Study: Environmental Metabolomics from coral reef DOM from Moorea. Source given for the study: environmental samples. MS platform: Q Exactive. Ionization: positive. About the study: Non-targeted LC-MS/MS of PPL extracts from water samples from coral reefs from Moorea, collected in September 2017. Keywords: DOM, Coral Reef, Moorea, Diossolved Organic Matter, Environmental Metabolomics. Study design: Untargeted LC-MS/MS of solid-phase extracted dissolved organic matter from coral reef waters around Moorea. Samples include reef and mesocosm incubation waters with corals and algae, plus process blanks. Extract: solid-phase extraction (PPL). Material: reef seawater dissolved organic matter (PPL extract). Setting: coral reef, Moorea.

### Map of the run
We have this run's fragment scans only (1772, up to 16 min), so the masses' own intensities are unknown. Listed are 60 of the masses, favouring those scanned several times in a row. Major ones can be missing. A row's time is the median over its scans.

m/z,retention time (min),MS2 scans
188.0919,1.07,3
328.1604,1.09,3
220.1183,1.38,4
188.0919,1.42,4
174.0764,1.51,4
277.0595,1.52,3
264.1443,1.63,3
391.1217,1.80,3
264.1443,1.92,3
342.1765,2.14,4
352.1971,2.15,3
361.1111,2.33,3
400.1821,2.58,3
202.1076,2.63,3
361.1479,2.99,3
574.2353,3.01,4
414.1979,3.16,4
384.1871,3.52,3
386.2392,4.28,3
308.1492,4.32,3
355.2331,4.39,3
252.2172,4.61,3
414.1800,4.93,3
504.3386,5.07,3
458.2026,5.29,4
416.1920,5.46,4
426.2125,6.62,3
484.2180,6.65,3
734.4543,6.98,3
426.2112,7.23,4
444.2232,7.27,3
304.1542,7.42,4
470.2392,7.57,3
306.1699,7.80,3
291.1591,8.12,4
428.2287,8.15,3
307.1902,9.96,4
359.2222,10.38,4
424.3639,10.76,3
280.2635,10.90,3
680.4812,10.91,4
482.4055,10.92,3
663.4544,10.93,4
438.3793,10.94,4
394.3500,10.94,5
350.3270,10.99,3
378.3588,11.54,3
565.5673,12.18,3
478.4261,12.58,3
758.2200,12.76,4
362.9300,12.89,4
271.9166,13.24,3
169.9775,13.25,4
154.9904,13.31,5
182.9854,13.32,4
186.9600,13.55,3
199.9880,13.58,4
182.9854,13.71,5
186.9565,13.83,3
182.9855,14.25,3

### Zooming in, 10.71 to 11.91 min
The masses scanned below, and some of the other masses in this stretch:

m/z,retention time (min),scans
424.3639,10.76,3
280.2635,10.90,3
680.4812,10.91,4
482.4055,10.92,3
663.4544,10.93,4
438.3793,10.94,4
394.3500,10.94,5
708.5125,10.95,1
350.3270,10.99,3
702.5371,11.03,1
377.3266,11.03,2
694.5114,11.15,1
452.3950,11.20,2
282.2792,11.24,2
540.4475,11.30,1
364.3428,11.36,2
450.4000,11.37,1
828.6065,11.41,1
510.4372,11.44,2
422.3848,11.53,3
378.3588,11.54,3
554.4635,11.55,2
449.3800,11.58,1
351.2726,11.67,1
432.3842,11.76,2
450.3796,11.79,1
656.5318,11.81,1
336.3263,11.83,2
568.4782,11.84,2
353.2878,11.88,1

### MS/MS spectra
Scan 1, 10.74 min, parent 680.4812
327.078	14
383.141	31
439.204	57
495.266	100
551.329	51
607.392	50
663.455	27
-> [M+NH4]+ of C42H63O4P, probably Tris(2,4-di-tert-butylphenyl)phosphate, CC(C)(C)c1ccc(OP(=O)(Oc2ccc(C(C)(C)C)cc2C(C)(C)C)Oc2ccc(C(C)(C)C)cc2C(C)(C)C)c(C(C)(C)C)c1.
Chance of each structure for C42H63O4P [M+NH4]+: Tris(2,4-di-tert-butylphenyl)phosphate, CC(C)(C)c1ccc(OP(=O)(Oc2ccc(C(C)(C)C)cc2C(C)(C)C)Oc2ccc(C(C)(C)C)cc2C(C)(C)C)c(C(C)(C)C)c1: 0.76; something else: 0.24
Assigned peaks: 663.455: C42H64O4P+ loss of NH3; 607.392: C38H56O4P+ loss of C4H11N; 551.329: C34H48O4P+ loss of C8H19N; 495.266: C30H40O4P+ loss of C12H27N; 439.204: C26H32O4P+; 383.141: C22H24O4P+; 327.078: C18H16O4P+

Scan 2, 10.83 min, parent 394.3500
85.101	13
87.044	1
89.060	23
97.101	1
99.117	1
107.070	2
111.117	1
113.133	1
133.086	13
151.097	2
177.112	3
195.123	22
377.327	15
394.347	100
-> Low-mass fragments fit 133.086 C6H13O3+, 107.070 C4H11O3+, 99.117 C7H15+, 89.060 C4H9O2+, 85.101 C6H13+. Possible markers: 133.086 (polyethylene glycol unit), 89.060 (polyethylene glycol unit).

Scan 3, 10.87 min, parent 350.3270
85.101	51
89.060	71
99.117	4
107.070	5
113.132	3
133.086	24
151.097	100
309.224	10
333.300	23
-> [M+NH4]+ of C19H40O4; a weak lead is 2-[2-(2-tridecoxyethoxy)ethoxy]ethanol, CCCCCCCCCCCCCOCCOCCOCCO or something close to it. Class: Organooxygen compounds.
Assigned peaks: 333.300: C19H41O4+ loss of NH3; 151.097: C6H15O4+ loss of C13H29N; 107.070: C4H11O3+; 99.117: C7H15+; 85.101: C6H13+

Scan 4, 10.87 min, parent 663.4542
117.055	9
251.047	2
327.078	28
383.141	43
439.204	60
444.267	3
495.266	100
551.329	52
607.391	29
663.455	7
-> Appears at about the same time as scan 1, and together they fit one molecule, C42H63O4P, as [M+NH4]+ there and [M+H]+ here. Going by this scan only: Losses from the precursor: C4H8 to 607.391. Tentative formulas, best first: C42H64O4P+ 0.68. The first would be C42H63O4P as [M+H]+. Assuming C42H64O4P+: fragment formulas: 607.391 C38H56O4P+, 551.329 C34H48O4P+, 495.266 C30H40O4P+, 439.204 C26H32O4P+, 383.141 C22H24O4P+, 327.078 C18H16O4P+.

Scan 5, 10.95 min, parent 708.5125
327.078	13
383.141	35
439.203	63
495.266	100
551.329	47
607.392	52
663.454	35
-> Losses from the precursor: C2H7N to 663.454. Tentative formulas, best first: C44H71NO4P+ 0.19.

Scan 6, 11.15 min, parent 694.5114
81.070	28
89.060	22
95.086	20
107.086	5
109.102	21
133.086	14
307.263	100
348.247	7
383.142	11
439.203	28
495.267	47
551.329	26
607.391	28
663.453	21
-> Low-mass fragments fit 133.086 C6H13O3+, 109.102 C8H13+, 107.086 C8H11+, 95.086 C7H11+, 89.060 C4H9O2+, 81.070 C6H9+. Possible markers: 89.060 (polyethylene glycol unit).

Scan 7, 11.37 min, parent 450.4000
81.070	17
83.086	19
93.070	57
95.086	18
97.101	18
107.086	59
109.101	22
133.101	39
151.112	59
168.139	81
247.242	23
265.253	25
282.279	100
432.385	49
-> Low-mass fragments fit 168.139 C10H18NO+, 151.112 C10H15O+, 133.101 C10H13+, 109.101 C8H13+, 107.086 C8H11+, 97.101 C7H13+, 95.086 C7H11+, 93.070 C7H9+, 83.086 C6H11+, 81.070 C6H9+.

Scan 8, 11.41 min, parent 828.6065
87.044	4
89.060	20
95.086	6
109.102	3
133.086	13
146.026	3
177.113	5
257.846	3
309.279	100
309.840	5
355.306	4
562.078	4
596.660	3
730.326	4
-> [M+NH4]+ of C42H82O14; a weak lead is CCCCCCCCC=CCCCCCCCC(=O)OCCOCCOCCOCCOCCOCCOCCOCCOCCOCCOCCOCCO or something close to it.
Assigned peaks: 309.279: C20H37O2+; 177.113: C8H17O4+; 133.086: C6H13O3+; 95.086: C7H11+; 89.060: C4H9O2+; 87.044: C4H7O2+

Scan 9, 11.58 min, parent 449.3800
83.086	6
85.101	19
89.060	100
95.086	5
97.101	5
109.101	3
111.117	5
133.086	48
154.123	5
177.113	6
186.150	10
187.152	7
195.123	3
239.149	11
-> Low-mass fragments fit 133.086 C6H13O3+, 111.117 C8H15+, 95.086 C7H11+, 89.060 C4H9O2+, 85.101 C6H13+, 83.086 C6H11+. Possible markers: 133.086 (polyethylene glycol unit), 89.060 (polyethylene glycol unit).

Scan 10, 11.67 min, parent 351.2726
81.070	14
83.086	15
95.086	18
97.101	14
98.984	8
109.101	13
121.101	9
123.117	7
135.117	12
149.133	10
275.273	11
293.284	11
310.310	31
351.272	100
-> Low-mass fragments fit 149.133 C11H17+, 135.117 C10H15+, 123.117 C9H15+, 121.101 C9H13+, 109.101 C8H13+, 97.101 C7H13+, 95.086 C7H11+, 83.086 C6H11+, 81.070 C6H9+.

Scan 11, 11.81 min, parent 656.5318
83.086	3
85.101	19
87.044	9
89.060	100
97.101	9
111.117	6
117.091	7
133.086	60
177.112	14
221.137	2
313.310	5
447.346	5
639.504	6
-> [M+NH4]+ of C34H70O10; a weak lead is CCCCCCCCCCCCCCCCOCCOCCOCCOCCOCCOCCOCCOCCOCCO or something close to it.
Assigned peaks: 639.504: C34H71O10+ loss of NH3; 313.310: C20H41O2+; 117.091: C6H13O2+; 111.117: C8H15+; 97.101: C7H13+; 87.044: C4H7O2+; 85.101: C6H13+

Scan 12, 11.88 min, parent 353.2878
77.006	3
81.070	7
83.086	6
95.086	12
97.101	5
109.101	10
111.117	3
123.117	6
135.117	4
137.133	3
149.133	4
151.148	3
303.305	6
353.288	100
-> Tentative formulas, best first: C22H41OS+ 0.50. Assuming C22H41OS+: assigned ions: 303.305 C22H39+, 151.148 C11H19+, 149.133 C11H17+, 137.133 C10H17+, 135.117 C10H15+, 123.117 C9H15+, 111.117 C8H15+, 109.101 C8H13+, 97.101 C7H13+, 95.086 C7H11+, 83.086 C6H11+, 81.070 C6H9+, 77.006 C2H5OS+.

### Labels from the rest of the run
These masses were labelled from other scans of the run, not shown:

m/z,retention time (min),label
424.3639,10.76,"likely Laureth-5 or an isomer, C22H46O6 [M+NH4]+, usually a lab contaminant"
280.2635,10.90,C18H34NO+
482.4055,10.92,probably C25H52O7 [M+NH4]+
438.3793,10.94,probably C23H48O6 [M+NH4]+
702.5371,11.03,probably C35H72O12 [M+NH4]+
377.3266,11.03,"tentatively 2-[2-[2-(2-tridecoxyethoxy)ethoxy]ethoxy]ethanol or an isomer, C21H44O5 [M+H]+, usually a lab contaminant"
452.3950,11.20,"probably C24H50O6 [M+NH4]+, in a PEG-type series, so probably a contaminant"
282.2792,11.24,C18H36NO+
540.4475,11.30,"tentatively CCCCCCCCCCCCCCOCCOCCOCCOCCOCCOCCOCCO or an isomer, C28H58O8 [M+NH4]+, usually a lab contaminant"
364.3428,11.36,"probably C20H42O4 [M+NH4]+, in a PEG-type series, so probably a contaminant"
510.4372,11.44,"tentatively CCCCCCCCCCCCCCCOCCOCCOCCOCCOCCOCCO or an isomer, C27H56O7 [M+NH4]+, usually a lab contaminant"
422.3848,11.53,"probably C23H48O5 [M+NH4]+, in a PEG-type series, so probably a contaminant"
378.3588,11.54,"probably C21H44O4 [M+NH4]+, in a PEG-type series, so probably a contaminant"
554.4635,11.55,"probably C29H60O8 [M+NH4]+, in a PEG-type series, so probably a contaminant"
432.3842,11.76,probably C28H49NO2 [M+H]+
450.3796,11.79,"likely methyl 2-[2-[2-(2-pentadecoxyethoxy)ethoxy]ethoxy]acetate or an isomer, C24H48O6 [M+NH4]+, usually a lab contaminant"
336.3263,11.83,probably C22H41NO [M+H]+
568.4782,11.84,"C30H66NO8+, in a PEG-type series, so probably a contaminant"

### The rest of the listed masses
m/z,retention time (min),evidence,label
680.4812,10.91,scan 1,"likely Tris(2,4-di-tert-butylphenyl)phosphate, C42H63O4P [M+NH4]+, usually a lab contaminant"
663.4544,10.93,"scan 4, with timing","probably [M+H]+ of the molecule that gives 680.4812 (likely Tris(2,4-di-tert-butylphenyl)phosphate), usually a lab contaminant"
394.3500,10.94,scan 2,unlabelled
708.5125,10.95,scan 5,unlabelled
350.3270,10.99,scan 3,"tentatively 2-[2-(2-tridecoxyethoxy)ethoxy]ethanol or an isomer, C19H40O4 [M+NH4]+, usually a lab contaminant"
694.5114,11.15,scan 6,unlabelled
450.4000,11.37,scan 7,unlabelled
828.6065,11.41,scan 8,"tentatively CCCCCCCCC=CCCCCCCCC(=O)OCCOCCOCCOCCOCCOCCOCCOCCOCCOCCOCCOCCO or an isomer, C42H82O14 [M+NH4]+, usually a lab contaminant"
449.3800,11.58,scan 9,unlabelled
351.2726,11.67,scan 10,unlabelled
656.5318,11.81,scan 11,"tentatively CCCCCCCCCCCCCCCCOCCOCCOCCOCCOCCOCCOCCOCCOCCO or an isomer, C34H70O10 [M+NH4]+, usually a lab contaminant"
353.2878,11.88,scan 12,unlabelled

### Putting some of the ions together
- At 10.91 min, 2 masses probably come from one molecule, likely Tris(2,4-di-tert-butylphenyl)phosphate (C42H63O4P), usually a lab contaminant: 680.4812 [M+NH4]+ and 663.4544 [M+H]+.